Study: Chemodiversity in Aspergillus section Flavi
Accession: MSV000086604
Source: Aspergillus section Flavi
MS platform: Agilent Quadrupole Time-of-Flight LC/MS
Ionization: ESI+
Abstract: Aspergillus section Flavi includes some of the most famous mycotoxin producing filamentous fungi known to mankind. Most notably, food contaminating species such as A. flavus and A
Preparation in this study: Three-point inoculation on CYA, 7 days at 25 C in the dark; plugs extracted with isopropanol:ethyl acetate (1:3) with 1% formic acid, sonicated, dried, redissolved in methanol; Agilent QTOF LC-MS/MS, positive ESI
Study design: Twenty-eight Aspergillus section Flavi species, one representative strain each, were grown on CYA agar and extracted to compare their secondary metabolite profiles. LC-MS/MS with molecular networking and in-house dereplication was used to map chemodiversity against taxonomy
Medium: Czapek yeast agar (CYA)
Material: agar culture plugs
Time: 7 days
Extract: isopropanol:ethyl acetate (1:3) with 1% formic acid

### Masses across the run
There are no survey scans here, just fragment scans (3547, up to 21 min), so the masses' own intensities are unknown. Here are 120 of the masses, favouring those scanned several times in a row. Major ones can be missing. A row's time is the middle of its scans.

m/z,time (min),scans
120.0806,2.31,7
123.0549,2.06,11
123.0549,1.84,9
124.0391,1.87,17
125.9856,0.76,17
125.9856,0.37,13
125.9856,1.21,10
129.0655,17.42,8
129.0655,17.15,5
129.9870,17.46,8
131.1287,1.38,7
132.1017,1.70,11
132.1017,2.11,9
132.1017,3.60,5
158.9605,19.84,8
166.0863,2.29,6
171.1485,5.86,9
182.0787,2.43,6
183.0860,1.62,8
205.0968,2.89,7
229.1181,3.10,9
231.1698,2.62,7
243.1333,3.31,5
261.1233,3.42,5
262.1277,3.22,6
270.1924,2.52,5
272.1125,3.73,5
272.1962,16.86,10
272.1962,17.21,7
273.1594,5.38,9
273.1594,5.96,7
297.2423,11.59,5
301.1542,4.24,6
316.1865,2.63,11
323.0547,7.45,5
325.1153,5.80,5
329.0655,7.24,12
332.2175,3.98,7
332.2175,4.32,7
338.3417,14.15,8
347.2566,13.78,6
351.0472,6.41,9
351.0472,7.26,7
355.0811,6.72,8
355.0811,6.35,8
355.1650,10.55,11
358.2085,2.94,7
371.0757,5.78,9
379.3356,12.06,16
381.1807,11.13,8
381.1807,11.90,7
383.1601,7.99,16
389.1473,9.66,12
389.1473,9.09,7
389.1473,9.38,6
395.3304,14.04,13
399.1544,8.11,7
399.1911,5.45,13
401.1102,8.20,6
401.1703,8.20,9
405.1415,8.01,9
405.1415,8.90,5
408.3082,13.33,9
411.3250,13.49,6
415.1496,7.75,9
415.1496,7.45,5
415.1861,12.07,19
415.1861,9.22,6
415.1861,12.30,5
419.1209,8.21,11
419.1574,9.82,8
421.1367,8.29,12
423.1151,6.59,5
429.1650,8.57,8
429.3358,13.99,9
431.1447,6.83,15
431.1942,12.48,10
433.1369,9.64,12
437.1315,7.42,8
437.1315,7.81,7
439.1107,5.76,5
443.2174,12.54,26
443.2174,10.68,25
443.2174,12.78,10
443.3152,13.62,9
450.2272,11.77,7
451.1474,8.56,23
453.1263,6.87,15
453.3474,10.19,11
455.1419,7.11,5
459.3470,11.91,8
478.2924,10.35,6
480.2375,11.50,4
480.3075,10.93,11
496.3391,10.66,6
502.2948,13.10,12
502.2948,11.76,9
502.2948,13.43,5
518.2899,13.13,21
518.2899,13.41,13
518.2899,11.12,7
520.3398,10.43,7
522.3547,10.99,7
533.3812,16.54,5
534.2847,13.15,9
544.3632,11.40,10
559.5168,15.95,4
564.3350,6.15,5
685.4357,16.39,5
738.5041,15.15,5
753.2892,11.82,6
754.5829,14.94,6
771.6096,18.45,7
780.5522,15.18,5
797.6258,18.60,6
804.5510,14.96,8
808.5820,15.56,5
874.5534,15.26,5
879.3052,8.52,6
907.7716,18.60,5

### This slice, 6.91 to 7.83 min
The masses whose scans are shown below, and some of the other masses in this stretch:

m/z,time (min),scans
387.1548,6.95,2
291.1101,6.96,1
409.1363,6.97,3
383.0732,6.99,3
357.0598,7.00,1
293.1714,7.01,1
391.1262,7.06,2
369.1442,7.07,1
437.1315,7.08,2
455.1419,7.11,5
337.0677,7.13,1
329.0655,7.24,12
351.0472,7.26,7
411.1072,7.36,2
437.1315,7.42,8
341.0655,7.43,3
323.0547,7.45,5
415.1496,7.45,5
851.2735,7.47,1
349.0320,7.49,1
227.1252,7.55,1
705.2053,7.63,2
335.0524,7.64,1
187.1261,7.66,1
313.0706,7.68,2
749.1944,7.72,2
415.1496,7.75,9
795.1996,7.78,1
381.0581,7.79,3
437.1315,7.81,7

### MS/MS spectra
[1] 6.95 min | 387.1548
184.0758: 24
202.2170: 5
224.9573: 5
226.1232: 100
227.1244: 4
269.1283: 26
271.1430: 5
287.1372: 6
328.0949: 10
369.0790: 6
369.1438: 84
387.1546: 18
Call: Tentatively COC(=O)CC(=O)N1C(=O)C2C(Cc3cccc4c3C2(O)C(=O)N4C)C1(C)C (C20H22N2O6, [M+H]+).
Structure candidates for C20H22N2O6 [M+H]+, most likely first: COC(=O)CC(=O)N1C(=O)C2C(Cc3cccc4c3C2(O)C(=O)N4C)C1(C)C: 57% | none of these: 43%
Fragment ions: 184.0758 = C12H10NO+ | 226.1232 = C15H16NO+ | 269.1283 = C16H17N2O2+ | 271.1430 = C16H19N2O2+ | 369.1438 = C20H21N2O5+ (H2O lost) | 387.1546 = precursor

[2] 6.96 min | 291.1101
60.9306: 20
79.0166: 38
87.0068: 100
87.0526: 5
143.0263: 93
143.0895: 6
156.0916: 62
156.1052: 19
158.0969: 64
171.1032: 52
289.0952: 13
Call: Fragments with one fitting formula: 158.0969 C11H12N+, 87.0068 C3H3O3+. Formula: undetermined. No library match.

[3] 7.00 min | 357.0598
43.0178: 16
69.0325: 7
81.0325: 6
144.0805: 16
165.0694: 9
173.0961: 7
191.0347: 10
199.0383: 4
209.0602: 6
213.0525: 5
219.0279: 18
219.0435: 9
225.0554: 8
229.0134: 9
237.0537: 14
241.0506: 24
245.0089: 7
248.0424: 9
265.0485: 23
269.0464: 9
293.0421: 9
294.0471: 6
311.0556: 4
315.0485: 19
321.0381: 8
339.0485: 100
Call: Composition C18H13O8+; not identified further.
Fragment ions: 43.0178 = C2H3O+ | 69.0325 = C4H5O+ | 81.0325 = C5H5O+ | 165.0694 = C13H9+ | 199.0383 = C12H7O3+ | 209.0602 = C14H9O2+ | 219.0279 = C11H7O5+ | 225.0554 = C14H9O3+ | 237.0537 = C15H9O3+ | 265.0485 = C16H9O4+ (C2H4O4 lost) | 311.0556 = C17H11O6+ (CH2O2 lost) | 315.0485 = C16H11O7+ (C2H2O lost) | 339.0485 = C18H11O7+ (H2O lost)

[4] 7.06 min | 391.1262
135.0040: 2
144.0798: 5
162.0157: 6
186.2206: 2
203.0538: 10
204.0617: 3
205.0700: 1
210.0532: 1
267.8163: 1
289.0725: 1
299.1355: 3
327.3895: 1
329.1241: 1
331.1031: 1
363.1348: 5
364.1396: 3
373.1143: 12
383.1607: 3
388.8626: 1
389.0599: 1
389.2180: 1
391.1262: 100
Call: Composition C20H20N2NaO5+; not identified further. Another ion of the same compound would help confirm this.

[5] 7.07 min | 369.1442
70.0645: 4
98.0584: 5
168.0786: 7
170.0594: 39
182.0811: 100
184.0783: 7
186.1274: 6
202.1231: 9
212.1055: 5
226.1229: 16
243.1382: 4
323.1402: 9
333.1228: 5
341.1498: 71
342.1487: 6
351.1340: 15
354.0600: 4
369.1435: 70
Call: C20H21N2O5+; most likely C20H20N2O5 as [M+H]+. No structure assigned.
Fragment ions: 70.0645 = C4H8N+ | 170.0594 = C11H8NO+ | 182.0811 = C9H12NO3+ | 186.1274 = C13H16N+ | 202.1231 = C13H16NO+ | 226.1229 = C15H16NO+ | 243.1382 = C16H19O2+ | 333.1228 = C20H17N2O3+ (2 H2O lost) | 341.1498 = C19H21N2O4+ (CO lost) | 351.1340 = C20H19N2O4+ (H2O lost) | 369.1435 = precursor

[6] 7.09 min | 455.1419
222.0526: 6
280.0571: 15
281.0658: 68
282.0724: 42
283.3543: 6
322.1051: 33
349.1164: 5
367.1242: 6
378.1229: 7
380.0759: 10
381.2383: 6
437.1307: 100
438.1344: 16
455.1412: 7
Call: Neutral losses: H2O to 437.1307. Ranked ion formulas (unconfirmed): C21H24N2NaO8+, score 0.64. If right, neutral C21H24N2O8, [M+Na]+. Assuming C21H24N2NaO8+: peaks explained: 437.1307 C21H22N2NaO7+, 367.1242 C18H20N2NaO5+, 322.1051 C17H17NNaO4+, 282.0724 C14H13NNaO4+, 281.0658 C13H13O7+, 280.0571 C14H11NNaO4+, 222.0526 C12H9NNaO2+. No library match.

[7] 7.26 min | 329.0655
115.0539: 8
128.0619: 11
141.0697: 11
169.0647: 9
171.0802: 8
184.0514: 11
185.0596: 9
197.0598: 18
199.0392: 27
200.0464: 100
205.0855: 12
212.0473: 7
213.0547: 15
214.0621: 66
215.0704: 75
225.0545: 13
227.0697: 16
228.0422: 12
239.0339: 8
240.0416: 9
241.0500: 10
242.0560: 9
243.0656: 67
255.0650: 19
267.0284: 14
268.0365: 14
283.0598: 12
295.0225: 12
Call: C17H13O7+; most likely C17H12O7 as [M+H]+. No structure assigned. Class: Coumarins and derivatives.
Structure candidates for C17H12O7 [M+H]+, most likely first: aflatoxin G1, COc1cc2c(c3oc(=O)c4c(c13)CCOC4=O)C1C=COC1O2: 24% | Aflatoxin M1, COc1cc2c(c3oc(=O)c4c(c13)CCC4=O)C1(O)C=COC1O2: 6% | none of these: 70%
Fragment ions: 115.0539 = C9H7+ | 128.0619 = C10H8+• | 141.0697 = C11H9+ | 169.0647 = C12H9O+ | 184.0514 = C12H8O2+• | 185.0596 = C12H9O2+ | 197.0598 = C13H9O2+ | 199.0392 = C12H7O3+ | 200.0464 = C12H8O3+• | 213.0547 = C13H9O3+ | 214.0621 = C13H10O3+• | 215.0704 = C13H11O3+ | 225.0545 = C14H9O3+ | 227.0697 = C14H11O3+ | 228.0422 = C13H8O4+• | 241.0500 = C14H9O4+ (C3H4O3 lost) | 243.0656 = C14H11O4+ (C3H2O3 lost) | 255.0650 = C15H11O4+ (C2H2O3 lost) | 268.0365 = C15H8O5+• | 283.0598 = C16H11O5+ (CH2O2 lost)

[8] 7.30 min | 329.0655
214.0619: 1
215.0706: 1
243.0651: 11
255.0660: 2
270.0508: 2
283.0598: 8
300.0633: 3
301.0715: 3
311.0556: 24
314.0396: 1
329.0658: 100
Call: C17H13O7+; most likely C17H12O7 as [M+H]+. No structure assigned. Class: Coumarins and derivatives.
Structure candidates for C17H12O7 [M+H]+, most likely first: aflatoxin G1, COc1cc2c(c3oc(=O)c4c(c13)CCOC4=O)C1C=COC1O2: 22% | Aflatoxin M1, COc1cc2c(c3oc(=O)c4c(c13)CCC4=O)C1(O)C=COC1O2: 21% | Aflatoxin Q1, COc1cc2c(c3oc(=O)c4c(c13)C(O)CC4=O)C1C=COC1O2: 16% | Aflatoxin B1 exo-8,9-epoxide, COc1cc2c(c3oc(=O)c4c(c13)CCC4=O)C1C(O2)OC2OC21: 5% | none of these: 36%
Fragment ions: 215.0706 = C13H11O3+ | 243.0651 = C14H11O4+ (C3H2O3 lost) | 255.0660 = C15H11O4+ (C2H2O3 lost) | 283.0598 = C16H11O5+ (CH2O2 lost) | 300.0633 = C16H12O6+• | 301.0715 = C16H13O6+ (CO lost) | 311.0556 = C17H11O6+ (H2O lost) | 329.0658 = precursor

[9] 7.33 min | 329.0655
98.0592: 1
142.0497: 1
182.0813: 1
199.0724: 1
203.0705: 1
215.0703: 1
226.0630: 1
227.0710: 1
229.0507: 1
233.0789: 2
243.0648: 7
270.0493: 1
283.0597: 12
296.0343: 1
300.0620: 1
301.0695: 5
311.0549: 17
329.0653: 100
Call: C17H13O7+; most likely C17H12O7 as [M+H]+. No structure assigned. Class: Coumarins and derivatives.
Structure candidates for C17H12O7 [M+H]+, most likely first: aflatoxin G1, COc1cc2c(c3oc(=O)c4c(c13)CCOC4=O)C1C=COC1O2: 22% | Aflatoxin M1, COc1cc2c(c3oc(=O)c4c(c13)CCC4=O)C1(O)C=COC1O2: 21% | Aflatoxin Q1, COc1cc2c(c3oc(=O)c4c(c13)C(O)CC4=O)C1C=COC1O2: 16% | Aflatoxin B1 exo-8,9-epoxide, COc1cc2c(c3oc(=O)c4c(c13)CCC4=O)C1C(O2)OC2OC21: 5% | none of these: 36%
Fragment ions: 215.0703 = C13H11O3+ | 227.0710 = C14H11O3+ | 243.0648 = C14H11O4+ (C3H2O3 lost) | 283.0597 = C16H11O5+ (CH2O2 lost) | 301.0695 = C16H13O6+ (CO lost) | 311.0549 = C17H11O6+ (H2O lost) | 329.0653 = precursor

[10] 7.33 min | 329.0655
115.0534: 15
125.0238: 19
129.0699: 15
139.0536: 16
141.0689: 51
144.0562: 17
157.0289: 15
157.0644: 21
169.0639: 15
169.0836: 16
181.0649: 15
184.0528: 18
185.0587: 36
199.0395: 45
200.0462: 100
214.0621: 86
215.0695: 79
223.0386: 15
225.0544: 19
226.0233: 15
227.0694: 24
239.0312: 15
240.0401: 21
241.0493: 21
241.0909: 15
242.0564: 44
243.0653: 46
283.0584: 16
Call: C17H13O7+; most likely C17H12O7 as [M+H]+. No structure assigned. Class: Coumarins and derivatives.
Structure candidates for C17H12O7 [M+H]+, most likely first: aflatoxin G1, COc1cc2c(c3oc(=O)c4c(c13)CCOC4=O)C1C=COC1O2: 24% | Aflatoxin M1, COc1cc2c(c3oc(=O)c4c(c13)CCC4=O)C1(O)C=COC1O2: 6% | none of these: 70%
Fragment ions: 115.0534 = C9H7+ | 125.0238 = C6H5O3+ | 129.0699 = C10H9+ | 139.0536 = C11H7+ | 141.0689 = C11H9+ | 144.0562 = C10H8O+• | 157.0644 = C11H9O+ | 169.0639 = C12H9O+ | 181.0649 = C13H9O+ | 185.0587 = C12H9O2+ | 199.0395 = C12H7O3+ | 200.0462 = C12H8O3+• | 214.0621 = C13H10O3+• | 215.0695 = C13H11O3+ | 225.0544 = C14H9O3+ | 227.0694 = C14H11O3+ | 241.0493 = C14H9O4+ (C3H4O3 lost) | 242.0564 = C14H10O4+• | 243.0653 = C14H11O4+ (C3H2O3 lost) | 283.0584 = C16H11O5+ (CH2O2 lost)

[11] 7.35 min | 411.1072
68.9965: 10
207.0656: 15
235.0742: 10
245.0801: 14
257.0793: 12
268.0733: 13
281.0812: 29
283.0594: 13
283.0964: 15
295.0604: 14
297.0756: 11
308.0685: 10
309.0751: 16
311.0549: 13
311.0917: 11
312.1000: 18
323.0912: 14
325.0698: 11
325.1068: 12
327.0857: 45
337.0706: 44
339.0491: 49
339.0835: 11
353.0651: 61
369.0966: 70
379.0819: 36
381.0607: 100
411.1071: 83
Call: C22H19O8+; most likely C22H18O8 as [M+H]+. No structure assigned. Class: Coumarins and derivatives.
Fragment ions: 68.9965 = C3HO2+ | 207.0656 = C11H11O4+ | 235.0742 = C16H11O2+ | 245.0801 = C14H13O4+ | 257.0793 = C15H13O4+ | 268.0733 = C16H12O4+• | 281.0812 = C17H13O4+ | 283.0594 = C16H11O5+ | 283.0964 = C17H15O4+ | 295.0604 = C17H11O5+ | 297.0756 = C17H13O5+ | 308.0685 = C18H12O5+• | 309.0751 = C18H13O5+ | 311.0549 = C17H11O6+ | 311.0917 = C18H15O5+ | 312.1000 = C18H16O5+• | 323.0912 = C19H15O5+ (C3H4O3 lost) | 325.0698 = C18H13O6+ (C4H6O2 lost) | 325.1068 = C19H17O5+ (C3H2O3 lost) | 327.0857 = C18H15O6+ (C4H4O2 lost) | 337.0706 = C19H13O6+ (C3H6O2 lost) | 339.0491 = C18H11O7+ (C4H8O lost) | 353.0651 = C19H13O7+ (C3H6O lost) | 369.0966 = C20H17O7+ (C2H2O lost) | 379.0819 = C21H15O7+ (CH4O lost) | 381.0607 = C20H13O8+ (C2H6 lost) | 411.1071 = precursor

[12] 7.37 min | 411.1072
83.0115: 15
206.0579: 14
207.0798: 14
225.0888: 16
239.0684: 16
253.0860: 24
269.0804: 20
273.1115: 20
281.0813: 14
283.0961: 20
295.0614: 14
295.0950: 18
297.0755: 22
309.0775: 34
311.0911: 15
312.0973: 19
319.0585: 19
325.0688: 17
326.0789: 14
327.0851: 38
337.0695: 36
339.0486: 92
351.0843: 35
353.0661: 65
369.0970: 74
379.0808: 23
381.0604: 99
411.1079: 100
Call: C22H19O8+; most likely C22H18O8 as [M+H]+. No structure assigned. Class: Coumarins and derivatives.
Fragment ions: 206.0579 = C11H10O4+• | 207.0798 = C15H11O+ | 253.0860 = C16H13O3+ | 269.0804 = C16H13O4+ | 281.0813 = C17H13O4+ | 283.0961 = C17H15O4+ | 295.0950 = C18H15O4+ | 297.0755 = C17H13O5+ | 311.0911 = C18H15O5+ | 312.0973 = C18H16O5+• | 319.0585 = C19H11O5+ (C3H8O3 lost) | 325.0688 = C18H13O6+ (C4H6O2 lost) | 326.0789 = C18H14O6+• | 327.0851 = C18H15O6+ (C4H4O2 lost) | 337.0695 = C19H13O6+ (C3H6O2 lost) | 339.0486 = C18H11O7+ (C4H8O lost) | 351.0843 = C20H15O6+ (C2H4O2 lost) | 353.0661 = C19H13O7+ (C3H6O lost) | 369.0970 = C20H17O7+ (C2H2O lost) | 379.0808 = C21H15O7+ (CH4O lost) | 381.0604 = C20H13O8+ (C2H6 lost) | 411.1079 = precursor

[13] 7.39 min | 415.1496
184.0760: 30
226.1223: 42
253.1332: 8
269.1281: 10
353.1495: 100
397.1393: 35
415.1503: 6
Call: C21H23N2O7+; most likely C21H22N2O7 as [M+H]+. No structure assigned.
Structure candidates for C21H22N2O7 [M+H]+, most likely first: Speradine C, CN1C(=O)C23OC(=O)C45OC(C)(O)C(O)C(=O)N4C(C)(C)C(Cc4cccc1c42)C35: 28% | Penicamedine A, CC(=O)C1(O)C(=O)N2C(C)(C)C3Cc4cccc5c4C4(OC1(O)C2(O)C34)C(=O)N5C: 17% | none of these: 55%
Fragment ions: 184.0760 = C12H10NO+ | 226.1223 = C15H16NO+ | 253.1332 = C16H17N2O+ | 269.1281 = C16H17N2O2+ | 353.1495 = C20H21N2O4+ (CH2O3 lost) | 397.1393 = C21H21N2O6+ (H2O lost) | 415.1503 = precursor

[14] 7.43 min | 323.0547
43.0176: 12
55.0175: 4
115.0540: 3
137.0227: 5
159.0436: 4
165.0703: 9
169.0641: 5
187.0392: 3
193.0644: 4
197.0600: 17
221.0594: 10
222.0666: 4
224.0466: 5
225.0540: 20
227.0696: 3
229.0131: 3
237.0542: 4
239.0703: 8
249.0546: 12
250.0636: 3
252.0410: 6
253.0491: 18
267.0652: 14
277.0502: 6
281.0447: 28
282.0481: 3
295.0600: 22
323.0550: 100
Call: Composition C18H11O6+; not identified further.
Fragment ions: 43.0176 = C2H3O+ | 55.0175 = C3H3O+ | 137.0227 = C7H5O3+ | 159.0436 = C10H7O2+ | 187.0392 = C11H7O3+ | 193.0644 = C14H9O+ | 221.0594 = C15H9O2+ | 222.0666 = C15H10O2+• | 224.0466 = C14H8O3+• | 225.0540 = C14H9O3+ (C4H2O3 lost) | 237.0542 = C15H9O3+ (C3H2O3 lost) | 239.0703 = C15H11O3+ (C3O3 lost) | 249.0546 = C16H9O3+ (C2H2O3 lost) | 252.0410 = C15H8O4+• | 253.0491 = C15H9O4+ (C3H2O2 lost) | 267.0652 = C16H11O4+ (C2O2 lost) | 277.0502 = C17H9O4+ (CH2O2 lost) | 281.0447 = C16H9O5+ (C2H2O lost) | 295.0600 = C17H11O5+ (CO lost) | 323.0550 = precursor

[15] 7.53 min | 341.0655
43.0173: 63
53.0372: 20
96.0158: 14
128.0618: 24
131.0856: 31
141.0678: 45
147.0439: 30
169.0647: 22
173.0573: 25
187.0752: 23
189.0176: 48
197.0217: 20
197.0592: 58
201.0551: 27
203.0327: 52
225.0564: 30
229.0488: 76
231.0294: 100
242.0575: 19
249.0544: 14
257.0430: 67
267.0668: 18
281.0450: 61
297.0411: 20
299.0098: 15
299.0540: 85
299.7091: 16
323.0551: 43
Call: C18H13O7+; most likely C18H12O7 as [M+H]+. No structure assigned.
Fragment ions: 43.0173 = C2H3O+ | 128.0618 = C10H8+• | 147.0439 = C9H7O2+ | 169.0647 = C12H9O+ | 197.0592 = C13H9O2+ | 201.0551 = C12H9O3+ | 203.0327 = C11H7O4+ | 229.0488 = C13H9O4+ | 231.0294 = C12H7O5+ | 242.0575 = C14H10O4+• | 249.0544 = C16H9O3+ (C2H4O4 lost) | 257.0430 = C14H9O5+ (C4H4O2 lost) | 281.0450 = C16H9O5+ (C2H4O2 lost) | 299.0540 = C16H11O6+ (C2H2O lost) | 323.0551 = C18H11O6+ (H2O lost)

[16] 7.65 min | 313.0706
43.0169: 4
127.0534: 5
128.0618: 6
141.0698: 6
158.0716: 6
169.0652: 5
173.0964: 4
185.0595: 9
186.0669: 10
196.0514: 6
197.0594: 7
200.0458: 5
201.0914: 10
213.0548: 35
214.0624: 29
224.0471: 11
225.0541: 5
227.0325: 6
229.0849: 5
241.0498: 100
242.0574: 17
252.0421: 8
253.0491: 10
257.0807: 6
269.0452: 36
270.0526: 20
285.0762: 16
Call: Neutral formula C17H12O6 ([M+H]+); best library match Aflatoxin b1, SMILES COc1cc2c(c3oc(=O)c4c(c13)CCC4=O)C1C=COC1O2. Compound class: Phenylpropanoids and polyketides > Coumarins and derivatives.
Fragment ions: 43.0169 = C2H3O+ | 141.0698 = C11H9+ | 169.0652 = C12H9O+ | 185.0595 = C12H9O2+ | 197.0594 = C13H9O2+ | 213.0548 = C13H9O3+ | 214.0624 = C13H10O3+• | 224.0471 = C14H8O3+• | 225.0541 = C14H9O3+ (C3H4O3 lost) | 229.0849 = C14H13O3+ (C3O3 lost) | 241.0498 = C14H9O4+ (C3H4O2 lost) | 242.0574 = C14H10O4+• | 253.0491 = C15H9O4+ (C2H4O2 lost) | 257.0807 = C15H13O4+ (C2O2 lost) | 269.0452 = C15H9O5+ (C2H4O lost) | 270.0526 = C15H10O5+• | 285.0762 = C16H13O5+ (CO lost)

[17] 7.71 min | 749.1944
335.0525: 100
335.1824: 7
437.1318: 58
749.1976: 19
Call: Ranked ion formulas (unconfirmed): C38H34N2NaO13+, score 0.22. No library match.

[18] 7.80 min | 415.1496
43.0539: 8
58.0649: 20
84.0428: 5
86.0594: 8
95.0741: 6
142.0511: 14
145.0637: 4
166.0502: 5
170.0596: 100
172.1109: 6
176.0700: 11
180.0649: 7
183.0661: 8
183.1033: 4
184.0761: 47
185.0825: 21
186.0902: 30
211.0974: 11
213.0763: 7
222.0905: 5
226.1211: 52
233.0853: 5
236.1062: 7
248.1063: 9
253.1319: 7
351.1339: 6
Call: Fragments with one fitting formula: 86.0594 C4H8NO+, 58.0649 C3H8N+, 43.0539 C3H7+. Formula: undetermined. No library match.

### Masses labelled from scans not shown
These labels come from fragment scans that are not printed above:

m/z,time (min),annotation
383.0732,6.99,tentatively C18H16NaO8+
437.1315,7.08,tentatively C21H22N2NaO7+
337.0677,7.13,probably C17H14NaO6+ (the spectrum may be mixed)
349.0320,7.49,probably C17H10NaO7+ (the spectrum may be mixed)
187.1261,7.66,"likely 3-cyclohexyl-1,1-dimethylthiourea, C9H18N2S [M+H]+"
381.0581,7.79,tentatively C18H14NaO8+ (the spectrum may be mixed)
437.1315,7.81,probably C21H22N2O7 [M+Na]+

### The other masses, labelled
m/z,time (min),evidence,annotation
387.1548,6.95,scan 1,"tentatively COC(=O)CC(=O)N1C(=O)C2C(Cc3cccc4c3C2(O)C(=O)N4C)C1(C)C, C20H22N2O6 [M+H]+"
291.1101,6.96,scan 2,unassigned
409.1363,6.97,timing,probably [M+Na]+ of the molecule that gives 387.1548 (C20H22N2O6)
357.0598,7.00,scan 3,C18H13O8+
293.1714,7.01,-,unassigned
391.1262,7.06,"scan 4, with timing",probably [M+Na]+ of the molecule that gives 369.1442 (C20H20N2O5)
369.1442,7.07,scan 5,probably C20H20N2O5 [M+H]+
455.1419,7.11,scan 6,unassigned
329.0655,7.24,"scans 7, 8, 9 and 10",probably C17H12O7 [M+H]+
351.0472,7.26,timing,probably [M+Na]+ of the molecule that gives 329.0655 (C17H12O7)
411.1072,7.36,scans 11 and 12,probably C22H18O8 [M+H]+
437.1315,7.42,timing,probably [M+Na]+ of the molecule that gives 415.1496 (C21H22N2O7)
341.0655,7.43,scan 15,probably C18H12O7 [M+H]+
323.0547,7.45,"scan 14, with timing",probably [M+H-H2O]+ of the molecule that gives 341.0655 (C18H12O7)
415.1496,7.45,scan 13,probably C21H22N2O7 [M+H]+
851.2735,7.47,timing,probably [2M+Na]+ of the molecule that gives 415.1496 (C21H22N2O7)
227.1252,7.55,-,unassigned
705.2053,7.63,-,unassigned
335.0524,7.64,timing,probably [M+Na]+ of the molecule that gives 313.0706 (putatively Aflatoxin b1)
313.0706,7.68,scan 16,"putatively Aflatoxin b1, C17H12O6 [M+H]+"
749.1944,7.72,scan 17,unassigned
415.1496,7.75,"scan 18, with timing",probably [M+H]+ of the molecule that gives 437.1315 (C21H22N2O7)
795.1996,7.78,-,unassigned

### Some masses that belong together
- At 6.95 min, 2 masses probably come from one molecule, tentatively COC(=O)CC(=O)N1C(=O)C2C(Cc3cccc4c3C2(O)C(=O)N4C)C1(C)C (C20H22N2O6): 387.1548 [M+H]+ and 409.1363 [M+Na]+.
- At 7.07 min, 2 masses probably come from one molecule, C20H20N2O5: 369.1442 [M+H]+ and 391.1262 [M+Na]+.
- At 7.24 min, 2 masses probably come from one molecule, C17H12O7: 329.0655 [M+H]+ and 351.0472 [M+Na]+.
- At 7.43 min, 2 masses probably come from one molecule, C18H12O7: 341.0655 [M+H]+ and 323.0547 [M+H-H2O]+.
- At 7.45 min, 3 masses probably come from one molecule, C21H22N2O7: 415.1496 [M+H]+, 437.1315 [M+Na]+ and 851.2735 [2M+Na]+.
- At 7.68 min, 2 masses probably come from one molecule, putatively Aflatoxin b1 (C17H12O6): 313.0706 [M+H]+ and 335.0524 [M+Na]+.
- At 7.81 min, 2 masses probably come from one molecule, C21H22N2O7: 437.1315 [M+Na]+ and 415.1496 [M+H]+.